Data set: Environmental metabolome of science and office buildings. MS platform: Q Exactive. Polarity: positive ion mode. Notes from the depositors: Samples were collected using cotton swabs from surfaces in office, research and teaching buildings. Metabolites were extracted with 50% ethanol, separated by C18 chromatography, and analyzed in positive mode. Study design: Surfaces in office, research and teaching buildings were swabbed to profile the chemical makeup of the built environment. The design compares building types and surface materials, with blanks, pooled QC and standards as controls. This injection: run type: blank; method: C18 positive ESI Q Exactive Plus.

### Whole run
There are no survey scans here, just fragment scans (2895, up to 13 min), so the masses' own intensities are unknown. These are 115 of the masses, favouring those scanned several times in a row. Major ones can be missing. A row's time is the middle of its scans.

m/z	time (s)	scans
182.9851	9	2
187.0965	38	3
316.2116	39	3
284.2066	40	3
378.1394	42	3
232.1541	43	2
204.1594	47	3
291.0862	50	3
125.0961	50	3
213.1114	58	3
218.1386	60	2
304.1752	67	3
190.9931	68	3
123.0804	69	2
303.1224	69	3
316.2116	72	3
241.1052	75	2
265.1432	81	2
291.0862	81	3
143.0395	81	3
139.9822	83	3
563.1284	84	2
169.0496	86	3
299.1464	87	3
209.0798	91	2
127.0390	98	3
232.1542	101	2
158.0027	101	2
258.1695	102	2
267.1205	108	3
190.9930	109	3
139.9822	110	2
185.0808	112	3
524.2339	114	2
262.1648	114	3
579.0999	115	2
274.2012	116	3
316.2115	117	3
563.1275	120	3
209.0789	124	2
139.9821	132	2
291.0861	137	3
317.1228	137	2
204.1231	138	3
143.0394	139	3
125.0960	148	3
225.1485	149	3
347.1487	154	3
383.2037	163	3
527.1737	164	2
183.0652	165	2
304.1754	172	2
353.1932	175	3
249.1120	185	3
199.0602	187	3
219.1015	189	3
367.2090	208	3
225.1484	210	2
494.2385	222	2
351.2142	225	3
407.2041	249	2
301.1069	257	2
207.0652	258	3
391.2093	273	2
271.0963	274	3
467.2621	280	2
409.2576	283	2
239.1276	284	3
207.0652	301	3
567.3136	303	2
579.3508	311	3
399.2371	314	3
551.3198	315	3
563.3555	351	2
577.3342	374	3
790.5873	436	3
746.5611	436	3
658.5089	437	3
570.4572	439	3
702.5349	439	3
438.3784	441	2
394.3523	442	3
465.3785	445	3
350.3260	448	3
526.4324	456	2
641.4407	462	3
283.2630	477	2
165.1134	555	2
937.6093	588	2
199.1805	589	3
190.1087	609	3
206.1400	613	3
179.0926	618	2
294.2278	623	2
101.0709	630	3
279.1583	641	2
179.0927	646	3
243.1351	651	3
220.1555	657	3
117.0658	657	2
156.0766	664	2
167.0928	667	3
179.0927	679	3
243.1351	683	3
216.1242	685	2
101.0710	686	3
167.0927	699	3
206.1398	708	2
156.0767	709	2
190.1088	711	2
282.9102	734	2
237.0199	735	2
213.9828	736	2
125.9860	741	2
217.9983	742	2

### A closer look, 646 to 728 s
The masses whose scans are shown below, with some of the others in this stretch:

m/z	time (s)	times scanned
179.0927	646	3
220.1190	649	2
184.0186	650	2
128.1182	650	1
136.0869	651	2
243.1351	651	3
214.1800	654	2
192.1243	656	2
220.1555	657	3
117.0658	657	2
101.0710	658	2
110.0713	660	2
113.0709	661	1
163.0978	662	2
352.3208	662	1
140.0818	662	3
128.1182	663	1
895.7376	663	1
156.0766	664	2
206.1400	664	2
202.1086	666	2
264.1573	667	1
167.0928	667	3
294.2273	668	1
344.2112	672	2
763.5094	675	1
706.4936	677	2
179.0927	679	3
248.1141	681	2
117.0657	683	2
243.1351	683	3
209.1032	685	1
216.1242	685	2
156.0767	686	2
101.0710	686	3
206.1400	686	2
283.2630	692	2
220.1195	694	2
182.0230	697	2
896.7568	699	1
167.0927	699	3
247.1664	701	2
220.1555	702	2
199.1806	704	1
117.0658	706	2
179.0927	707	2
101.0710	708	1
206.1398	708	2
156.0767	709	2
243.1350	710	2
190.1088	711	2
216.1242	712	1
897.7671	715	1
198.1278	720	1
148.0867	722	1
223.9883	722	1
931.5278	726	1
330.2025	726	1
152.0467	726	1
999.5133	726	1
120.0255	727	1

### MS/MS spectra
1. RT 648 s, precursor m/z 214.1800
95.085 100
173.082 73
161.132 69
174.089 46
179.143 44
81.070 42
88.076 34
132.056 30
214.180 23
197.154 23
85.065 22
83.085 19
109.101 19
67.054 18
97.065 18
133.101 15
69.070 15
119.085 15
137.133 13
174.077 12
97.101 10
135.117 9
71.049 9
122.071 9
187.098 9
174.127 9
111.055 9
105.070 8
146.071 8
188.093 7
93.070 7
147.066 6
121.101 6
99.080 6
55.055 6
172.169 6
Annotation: Composition C12H24NO2+; not identified further.
Fragment ions: 55.055 = C4H7+; 67.054 = C5H7+; 69.070 = C5H9+; 71.049 = C4H7O+; 81.070 = C6H9+; 83.085 = C6H11+; 85.065 = C5H9O+; 93.070 = C7H9+; 95.085 = C7H11+; 97.065 = C6H9O+; 97.101 = C7H13+; 99.080 = C6H11O+; 105.070 = C8H9+; 109.101 = C8H13+; 119.085 = C9H11+; 133.101 = C10H13+; 135.117 = C10H15+; 137.133 = C10H17+; 161.132 = C12H17+; 172.169 = C10H22NO+; 179.143 = C12H19O+; 197.154 = C12H21O2+; 214.180 = C12H24NO2+ (precursor)

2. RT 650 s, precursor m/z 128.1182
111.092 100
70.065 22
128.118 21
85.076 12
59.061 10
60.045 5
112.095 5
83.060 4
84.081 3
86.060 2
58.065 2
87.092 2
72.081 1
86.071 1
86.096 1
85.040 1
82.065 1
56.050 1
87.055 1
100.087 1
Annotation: Composition C6H14N3+; not identified further.
Chance of each structure for C6H13N3 [M+H]+: 2-(2-methyl-4,5-dihydroimidazol-1-yl)ethanamine, CC1=NCCN1CCN: 10%; something else: 90%
Fragment ions: 59.061 = C2H7N2+; 70.065 = C4H8N+; 83.060 = C4H7N2+; 85.076 = C4H9N2+; 111.092 = C6H11N2+; 128.118 = C6H14N3+ (precursor)

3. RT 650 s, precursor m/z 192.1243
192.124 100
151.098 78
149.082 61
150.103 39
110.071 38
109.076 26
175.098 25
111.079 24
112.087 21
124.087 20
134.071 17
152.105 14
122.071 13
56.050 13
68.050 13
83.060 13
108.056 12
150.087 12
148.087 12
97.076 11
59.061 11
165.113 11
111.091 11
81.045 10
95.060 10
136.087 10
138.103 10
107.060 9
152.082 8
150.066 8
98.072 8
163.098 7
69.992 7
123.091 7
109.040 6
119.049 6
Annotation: Composition C9H14N5+; not identified further.
Fragment ions: 56.050 = C3H6N+; 59.061 = C2H7N2+; 68.050 = C4H6N+; 81.045 = C4H5N2+; 83.060 = C4H7N2+; 95.060 = C5H7N2+; 97.076 = C5H9N2+; 98.072 = C4H8N3+; 107.060 = C6H7N2+; 108.056 = C5H6N3+; 109.076 = C6H9N2+; 110.071 = C5H8N3+; 111.091 = C6H11N2+; 112.087 = C5H10N3+; 122.071 = C6H8N3+; 123.091 = C7H11N2+; 124.087 = C6H10N3+; 134.071 = C7H8N3+; 136.087 = C7H10N3+; 138.103 = C7H12N3+; 148.087 = C8H10N3+; 149.082 = C7H9N4+; 150.103 = C8H12N3+; 151.098 = C7H11N4+; 152.105 = C7H12N4+•; 163.098 = C8H11N4+; 165.113 = C8H13N4+; 175.098 = C9H11N4+; 192.124 = C9H14N5+ (precursor)

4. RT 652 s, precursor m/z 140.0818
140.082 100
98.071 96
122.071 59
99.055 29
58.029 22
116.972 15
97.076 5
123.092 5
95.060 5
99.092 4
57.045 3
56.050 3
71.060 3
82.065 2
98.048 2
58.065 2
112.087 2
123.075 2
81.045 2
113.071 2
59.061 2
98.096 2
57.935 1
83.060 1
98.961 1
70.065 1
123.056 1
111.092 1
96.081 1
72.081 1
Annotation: Composition C6H10N3O+; not identified further.
Fragment ions: 58.029 = C2H4NO+; 95.060 = C5H7N2+; 97.076 = C5H9N2+; 98.071 = C4H8N3+; 99.055 = C4H7N2O+; 122.071 = C6H8N3+; 140.082 = C6H10N3O+ (precursor)

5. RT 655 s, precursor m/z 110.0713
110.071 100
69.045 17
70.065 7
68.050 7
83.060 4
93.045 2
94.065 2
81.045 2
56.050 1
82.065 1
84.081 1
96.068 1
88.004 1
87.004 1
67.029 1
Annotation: Composition C5H8N3+; not identified further.
Fragment ions: 56.050 = C3H6N+; 68.050 = C4H6N+; 69.045 = C3H5N2+; 70.065 = C4H8N+; 81.045 = C4H5N2+; 83.060 = C4H7N2+; 93.045 = C5H5N2+; 110.071 = C5H8N3+ (precursor)

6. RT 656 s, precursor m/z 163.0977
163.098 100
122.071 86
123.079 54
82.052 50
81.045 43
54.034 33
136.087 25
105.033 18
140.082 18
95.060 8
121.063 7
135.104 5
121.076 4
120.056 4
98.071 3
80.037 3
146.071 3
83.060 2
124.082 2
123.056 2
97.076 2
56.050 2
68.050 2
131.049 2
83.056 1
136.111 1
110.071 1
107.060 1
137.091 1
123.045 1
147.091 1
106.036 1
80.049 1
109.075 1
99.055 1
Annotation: Composition C8H11N4+; not identified further.
Fragment ions: 54.034 = C3H4N+; 81.045 = C4H5N2+; 95.060 = C5H7N2+; 120.056 = C6H6N3+; 121.076 = C7H9N2+; 122.071 = C6H8N3+; 123.079 = C6H9N3+•; 136.087 = C7H10N3+; 163.098 = C8H11N4+ (precursor)

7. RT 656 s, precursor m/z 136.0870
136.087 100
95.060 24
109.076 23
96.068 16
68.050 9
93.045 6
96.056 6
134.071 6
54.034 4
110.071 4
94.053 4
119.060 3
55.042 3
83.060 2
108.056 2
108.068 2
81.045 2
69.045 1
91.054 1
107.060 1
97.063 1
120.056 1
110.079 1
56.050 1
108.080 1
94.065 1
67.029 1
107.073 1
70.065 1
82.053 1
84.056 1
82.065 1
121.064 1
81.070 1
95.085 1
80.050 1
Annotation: Composition C7H10N3+; not identified further.
Fragment ions: 54.034 = C3H4N+; 56.050 = C3H6N+; 68.050 = C4H6N+; 69.045 = C3H5N2+; 81.045 = C4H5N2+; 83.060 = C4H7N2+; 93.045 = C5H5N2+; 94.053 = C5H6N2+•; 95.060 = C5H7N2+; 96.056 = C4H6N3+; 107.060 = C6H7N2+; 108.056 = C5H6N3+; 109.076 = C6H9N2+; 110.071 = C5H8N3+; 119.060 = C7H7N2+; 120.056 = C6H6N3+; 136.087 = C7H10N3+ (precursor)

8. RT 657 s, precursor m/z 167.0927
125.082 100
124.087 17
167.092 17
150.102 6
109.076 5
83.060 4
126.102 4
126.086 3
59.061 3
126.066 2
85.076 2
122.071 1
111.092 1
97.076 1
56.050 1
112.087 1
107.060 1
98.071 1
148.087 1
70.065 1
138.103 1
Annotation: Likely formula C7H10N4O ([M+H]+, ion C7H11N4O+). Class: Organonitrogen compounds.
Chance of each structure for C7H10N4O [M+H]+: CC(=O)Nc1nc(C)nc(C)n1 (in silico): 6%; CC(=O)Nc1nnc(C)c(C)n1 (in silico): 5%; N-[6-(methylamino)pyrimidin-4-yl]acetamide, CNc1cc(NC(C)=O)ncn1: 4%; something else: 85%
Fragment ions: 109.076 = C6H9N2+; 124.087 = C6H10N3+; 125.082 = C5H9N4+; 167.092 = C7H11N4O+ (precursor)

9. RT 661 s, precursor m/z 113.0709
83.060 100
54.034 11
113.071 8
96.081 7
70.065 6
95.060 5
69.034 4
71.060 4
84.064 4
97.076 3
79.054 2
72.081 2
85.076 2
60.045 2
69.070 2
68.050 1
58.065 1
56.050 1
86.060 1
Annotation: Composition C5H9N2O+; not identified further.
Fragment ions: 54.034 = C3H4N+; 70.065 = C4H8N+; 83.060 = C4H7N2+; 95.060 = C5H7N2+; 113.071 = C5H9N2O+ (precursor)

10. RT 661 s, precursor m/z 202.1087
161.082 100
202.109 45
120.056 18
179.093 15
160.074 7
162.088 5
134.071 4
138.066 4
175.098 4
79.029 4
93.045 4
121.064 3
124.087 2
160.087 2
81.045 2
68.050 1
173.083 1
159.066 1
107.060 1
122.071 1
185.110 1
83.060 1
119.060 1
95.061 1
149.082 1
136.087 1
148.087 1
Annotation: Composition C10H12N5+; not identified further.
Fragment ions: 120.056 = C6H6N3+; 134.071 = C7H8N3+; 161.082 = C8H9N4+; 202.109 = C10H12N5+ (precursor)

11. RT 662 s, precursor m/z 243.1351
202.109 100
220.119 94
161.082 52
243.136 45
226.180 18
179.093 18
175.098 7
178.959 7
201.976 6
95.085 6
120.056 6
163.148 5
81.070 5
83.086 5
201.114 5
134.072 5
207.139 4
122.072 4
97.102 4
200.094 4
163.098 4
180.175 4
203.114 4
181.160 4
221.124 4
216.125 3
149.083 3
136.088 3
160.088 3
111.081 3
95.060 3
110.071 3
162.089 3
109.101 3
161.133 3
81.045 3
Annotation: Composition C12H15N6+; not identified further. Another ion of the same compound would help confirm this.
Fragment ions: 81.070 = C6H9+; 83.086 = C6H11+; 95.085 = C7H11+; 120.056 = C6H6N3+; 122.072 = C6H8N3+; 134.072 = C7H8N3+; 161.082 = C8H9N4+; 175.098 = C9H11N4+; 201.114 = C11H13N4+; 202.109 = C10H12N5+; 243.136 = C12H15N6+ (precursor)

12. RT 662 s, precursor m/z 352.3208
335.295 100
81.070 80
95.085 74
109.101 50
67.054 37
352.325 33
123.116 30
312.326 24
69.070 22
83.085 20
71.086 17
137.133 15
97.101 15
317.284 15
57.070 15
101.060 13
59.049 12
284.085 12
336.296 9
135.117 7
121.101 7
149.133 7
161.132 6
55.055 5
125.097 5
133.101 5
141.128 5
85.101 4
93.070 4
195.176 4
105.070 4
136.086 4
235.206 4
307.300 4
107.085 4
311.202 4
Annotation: Composition C22H42NO2+; not identified further.
Fragment ions: 55.055 = C4H7+; 57.070 = C4H9+; 59.049 = C3H7O+; 67.054 = C5H7+; 69.070 = C5H9+; 71.086 = C5H11+; 81.070 = C6H9+; 83.085 = C6H11+; 85.101 = C6H13+; 93.070 = C7H9+; 95.085 = C7H11+; 97.101 = C7H13+; 101.060 = C5H9O2+; 105.070 = C8H9+; 109.101 = C8H13+; 123.116 = C9H15+; 133.101 = C10H13+; 135.117 = C10H15+; 137.133 = C10H17+; 141.128 = C9H17O+; 149.133 = C11H17+; 161.132 = C12H17+; 235.206 = C16H27O+; 307.300 = C21H39O+; 317.284 = C22H37O+; 335.295 = C22H39O2+; 352.325 = C22H42NO2+ (precursor)

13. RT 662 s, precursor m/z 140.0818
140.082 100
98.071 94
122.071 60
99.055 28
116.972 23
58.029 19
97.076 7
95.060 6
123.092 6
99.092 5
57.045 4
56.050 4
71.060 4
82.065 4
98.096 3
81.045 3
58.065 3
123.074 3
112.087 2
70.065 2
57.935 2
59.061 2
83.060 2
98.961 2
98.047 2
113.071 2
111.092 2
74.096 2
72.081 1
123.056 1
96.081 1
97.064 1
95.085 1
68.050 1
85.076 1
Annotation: Likely formula C6H9N3O ([M+H]+, ion C6H10N3O+).
Fragment ions: 56.050 = C3H6N+; 57.045 = C2H5N2+; 58.029 = C2H4NO+; 95.060 = C5H7N2+; 97.076 = C5H9N2+; 98.071 = C4H8N3+; 99.055 = C4H7N2O+; 122.071 = C6H8N3+; 140.082 = C6H10N3O+ (precursor)

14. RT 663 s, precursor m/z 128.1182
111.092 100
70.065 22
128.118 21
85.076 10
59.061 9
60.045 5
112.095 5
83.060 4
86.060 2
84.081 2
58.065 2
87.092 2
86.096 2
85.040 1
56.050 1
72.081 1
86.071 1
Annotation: Composition C6H14N3+; not identified further.
Chance of each structure for C6H13N3 [M+H]+: 2-(2-methyl-4,5-dihydroimidazol-1-yl)ethanamine, CC1=NCCN1CCN: 10%; something else: 90%
Fragment ions: 59.061 = C2H7N2+; 70.065 = C4H8N+; 83.060 = C4H7N2+; 85.076 = C4H9N2+; 111.092 = C6H11N2+; 128.118 = C6H14N3+ (precursor)

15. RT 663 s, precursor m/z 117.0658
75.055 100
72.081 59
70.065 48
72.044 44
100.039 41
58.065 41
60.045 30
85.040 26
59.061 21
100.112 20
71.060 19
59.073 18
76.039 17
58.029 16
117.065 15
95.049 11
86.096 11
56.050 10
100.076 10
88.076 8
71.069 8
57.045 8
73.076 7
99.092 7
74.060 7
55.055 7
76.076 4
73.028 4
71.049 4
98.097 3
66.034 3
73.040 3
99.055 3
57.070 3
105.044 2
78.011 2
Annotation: Likely formula C4H8N2O2 ([M+H]+, ion C4H9N2O2+).
Fragment ions: 56.050 = C3H6N+; 57.045 = C2H5N2+; 58.029 = C2H4NO+; 58.065 = C3H8N+; 59.061 = C2H7N2+; 60.045 = C2H6NO+; 71.060 = C3H7N2+; 72.044 = C3H6NO+; 73.028 = C3H5O2+; 73.076 = C3H9N2+; 74.060 = C3H8NO+; 75.055 = C2H7N2O+; 76.039 = C2H6NO2+; 85.040 = C3H5N2O+; 100.039 = C4H6NO2+; 117.065 = C4H9N2O2+ (precursor)

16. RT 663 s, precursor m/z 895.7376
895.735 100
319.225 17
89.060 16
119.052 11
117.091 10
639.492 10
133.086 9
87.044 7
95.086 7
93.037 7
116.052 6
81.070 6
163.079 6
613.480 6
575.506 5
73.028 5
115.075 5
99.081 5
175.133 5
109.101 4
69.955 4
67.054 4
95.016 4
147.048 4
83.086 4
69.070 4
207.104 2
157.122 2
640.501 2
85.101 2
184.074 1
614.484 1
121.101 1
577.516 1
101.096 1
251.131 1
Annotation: Best ion formula, uncertain: C55H100NaO7+. The call may need more than this one scan.
Fragment ions: 67.054 = C5H7+; 69.070 = C5H9+; 73.028 = C3H5O2+; 81.070 = C6H9+; 83.086 = C6H11+; 85.101 = C6H13+; 87.044 = C4H7O2+; 95.086 = C7H11+; 99.081 = C6H11O+; 101.096 = C6H13O+; 109.101 = C8H13+; 115.075 = C6H11O2+; 117.091 = C6H13O2+; 157.122 = C9H17O2+; 175.133 = C9H19O3+; 319.225 = C18H32NaO3+; 577.516 = C35H70NaO4+; 895.735 = C55H100NaO7+ (precursor)

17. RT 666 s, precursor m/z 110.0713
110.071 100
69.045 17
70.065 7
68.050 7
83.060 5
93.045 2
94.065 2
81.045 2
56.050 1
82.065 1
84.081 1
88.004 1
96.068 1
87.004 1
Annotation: Composition C5H8N3+; not identified further.
Fragment ions: 56.050 = C3H6N+; 68.050 = C4H6N+; 69.045 = C3H5N2+; 70.065 = C4H8N+; 81.045 = C4H5N2+; 83.060 = C4H7N2+; 93.045 = C5H5N2+; 110.071 = C5H8N3+ (precursor)

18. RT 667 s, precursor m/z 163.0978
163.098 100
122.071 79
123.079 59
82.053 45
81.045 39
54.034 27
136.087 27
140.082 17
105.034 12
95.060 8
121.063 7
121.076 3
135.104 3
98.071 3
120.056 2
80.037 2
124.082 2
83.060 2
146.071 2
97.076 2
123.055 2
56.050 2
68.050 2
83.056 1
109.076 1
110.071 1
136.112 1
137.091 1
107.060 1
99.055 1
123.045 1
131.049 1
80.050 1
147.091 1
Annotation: Composition C8H11N4+; not identified further.
Fragment ions: 54.034 = C3H4N+; 81.045 = C4H5N2+; 95.060 = C5H7N2+; 121.076 = C7H9N2+; 122.071 = C6H8N3+; 123.079 = C6H9N3+•; 136.087 = C7H10N3+; 163.098 = C8H11N4+ (precursor)

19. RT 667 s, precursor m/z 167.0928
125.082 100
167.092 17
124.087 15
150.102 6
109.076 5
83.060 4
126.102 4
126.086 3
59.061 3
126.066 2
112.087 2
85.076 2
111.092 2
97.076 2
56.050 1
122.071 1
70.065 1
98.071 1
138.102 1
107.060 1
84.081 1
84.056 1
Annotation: Likely formula C7H10N4O ([M+H]+, ion C7H11N4O+). Class: Organonitrogen compounds.
Chance of each structure for C7H10N4O [M+H]+: CC(=O)Nc1nc(C)nc(C)n1 (in silico): 6%; CC(=O)Nc1nnc(C)c(C)n1 (in silico): 5%; N-[6-(methylamino)pyrimidin-4-yl]acetamide, CNc1cc(NC(C)=O)ncn1: 4%; something else: 85%
Fragment ions: 109.076 = C6H9N2+; 124.087 = C6H10N3+; 125.082 = C5H9N4+; 167.092 = C7H11N4O+ (precursor)

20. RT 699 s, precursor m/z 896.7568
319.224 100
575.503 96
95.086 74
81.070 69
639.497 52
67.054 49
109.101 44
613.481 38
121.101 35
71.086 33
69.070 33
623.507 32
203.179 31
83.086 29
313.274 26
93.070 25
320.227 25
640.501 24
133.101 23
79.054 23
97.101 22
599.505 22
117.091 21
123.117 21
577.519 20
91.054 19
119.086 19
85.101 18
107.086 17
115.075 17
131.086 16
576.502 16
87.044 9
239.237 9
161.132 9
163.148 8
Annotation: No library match. No formula scored well. Low-mass fragments fit 163.148 C12H19+, 161.132 C12H17+, 133.101 C10H13+, 131.086 C10H11+, 123.117 C9H15+, 119.086 C9H11+, 117.091 C6H13O2+, 115.075 C6H11O2+, 109.101 C8H13+, 107.086 C8H11+, 97.101 C7H13+, 95.086 C7H11+, 93.070 C7H9+, 91.054 C7H7+, 87.044 C4H7O2+, 85.101 C6H13+, 83.086 C6H11+, 81.070 C6H9+, 79.054 C6H7+, 71.086 C5H11+, 69.070 C5H9+, 67.054 C5H7+.

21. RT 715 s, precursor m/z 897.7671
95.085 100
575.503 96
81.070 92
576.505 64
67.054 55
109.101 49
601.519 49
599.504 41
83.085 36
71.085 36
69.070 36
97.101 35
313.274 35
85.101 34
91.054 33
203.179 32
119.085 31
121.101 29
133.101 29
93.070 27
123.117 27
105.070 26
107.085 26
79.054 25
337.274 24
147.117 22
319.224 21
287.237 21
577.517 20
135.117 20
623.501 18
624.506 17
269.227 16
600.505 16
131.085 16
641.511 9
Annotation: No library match. No formula scored well. Low-mass fragments fit 147.117 C11H15+, 135.117 C10H15+, 133.101 C10H13+, 131.085 C10H11+, 123.117 C9H15+, 119.085 C9H11+, 109.101 C8H13+, 107.085 C8H11+, 105.070 C8H9+, 97.101 C7H13+, 95.085 C7H11+, 93.070 C7H9+, 91.054 C7H7+, 85.101 C6H13+, 83.085 C6H11+, 81.070 C6H9+, 79.054 C6H7+, 71.085 C5H11+, 69.070 C5H9+, 67.054 C5H7+.

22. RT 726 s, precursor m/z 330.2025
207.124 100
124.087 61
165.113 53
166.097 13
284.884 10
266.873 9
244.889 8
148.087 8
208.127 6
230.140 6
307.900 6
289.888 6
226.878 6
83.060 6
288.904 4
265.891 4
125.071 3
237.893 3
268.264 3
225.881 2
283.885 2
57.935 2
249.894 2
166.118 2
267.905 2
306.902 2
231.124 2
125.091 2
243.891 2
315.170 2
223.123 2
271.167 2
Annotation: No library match. No formula scored well. Low-mass fragments fit 166.097 C8H12N3O+, 165.113 C8H13N4+, 124.087 C6H10N3+, 83.060 C4H7N2+.

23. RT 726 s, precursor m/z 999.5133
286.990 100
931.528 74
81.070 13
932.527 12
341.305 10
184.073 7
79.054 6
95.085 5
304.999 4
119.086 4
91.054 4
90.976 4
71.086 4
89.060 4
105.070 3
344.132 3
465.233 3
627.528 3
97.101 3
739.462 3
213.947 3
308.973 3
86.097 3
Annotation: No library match. No formula scored well. Low-mass fragments fit 81.070 C6H9+, 79.054 C6H7+.

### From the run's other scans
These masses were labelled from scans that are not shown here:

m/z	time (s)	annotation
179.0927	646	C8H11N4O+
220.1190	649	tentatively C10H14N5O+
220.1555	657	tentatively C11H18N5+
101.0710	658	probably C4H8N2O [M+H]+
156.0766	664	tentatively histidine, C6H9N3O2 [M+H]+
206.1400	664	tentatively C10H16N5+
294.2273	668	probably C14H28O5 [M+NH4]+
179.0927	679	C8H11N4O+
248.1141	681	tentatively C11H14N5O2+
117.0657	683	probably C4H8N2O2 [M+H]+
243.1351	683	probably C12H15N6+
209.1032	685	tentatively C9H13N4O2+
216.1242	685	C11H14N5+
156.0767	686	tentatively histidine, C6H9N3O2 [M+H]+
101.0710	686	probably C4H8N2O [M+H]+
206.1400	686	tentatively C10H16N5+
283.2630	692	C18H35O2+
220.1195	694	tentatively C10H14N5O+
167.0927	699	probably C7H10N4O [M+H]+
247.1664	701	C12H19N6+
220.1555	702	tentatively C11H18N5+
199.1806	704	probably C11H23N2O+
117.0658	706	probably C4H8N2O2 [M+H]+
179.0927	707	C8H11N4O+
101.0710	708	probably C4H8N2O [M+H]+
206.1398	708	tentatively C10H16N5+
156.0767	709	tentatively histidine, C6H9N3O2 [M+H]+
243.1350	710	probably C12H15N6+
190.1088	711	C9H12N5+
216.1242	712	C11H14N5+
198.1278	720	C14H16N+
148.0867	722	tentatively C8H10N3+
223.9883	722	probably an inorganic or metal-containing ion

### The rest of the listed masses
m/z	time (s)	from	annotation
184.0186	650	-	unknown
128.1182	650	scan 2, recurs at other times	C6H14N3+ (perhaps background, or a peak's tail)
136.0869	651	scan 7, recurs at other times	C7H10N3+ (perhaps background, or a peak's tail)
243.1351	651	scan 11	probably C12H15N6+
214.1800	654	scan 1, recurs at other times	C12H24NO2+ (perhaps background, or a peak's tail)
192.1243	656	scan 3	C9H14N5+
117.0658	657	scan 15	probably C4H8N2O2 [M+H]+
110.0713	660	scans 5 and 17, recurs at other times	C5H8N3+ (perhaps background, or a peak's tail)
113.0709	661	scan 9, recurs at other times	C5H9N2O+ (perhaps background, or a peak's tail)
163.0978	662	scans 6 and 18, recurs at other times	C8H11N4+ (perhaps background, or a peak's tail)
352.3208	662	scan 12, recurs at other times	C22H42NO2+ (perhaps background, or a peak's tail)
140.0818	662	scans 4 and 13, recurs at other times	probably C6H9N3O [M+H]+ (perhaps background, or a peak's tail)
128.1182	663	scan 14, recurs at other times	C6H14N3+ (perhaps background, or a peak's tail)
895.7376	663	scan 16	tentatively C55H100NaO7+
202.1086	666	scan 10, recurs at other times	C10H12N5+ (perhaps background, or a peak's tail)
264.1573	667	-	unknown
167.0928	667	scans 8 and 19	probably C7H10N4O [M+H]+
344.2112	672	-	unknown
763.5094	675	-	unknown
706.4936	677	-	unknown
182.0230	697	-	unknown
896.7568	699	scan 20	unknown
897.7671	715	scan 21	unknown
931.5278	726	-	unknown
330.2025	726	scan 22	unknown
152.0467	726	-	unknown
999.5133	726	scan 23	unknown
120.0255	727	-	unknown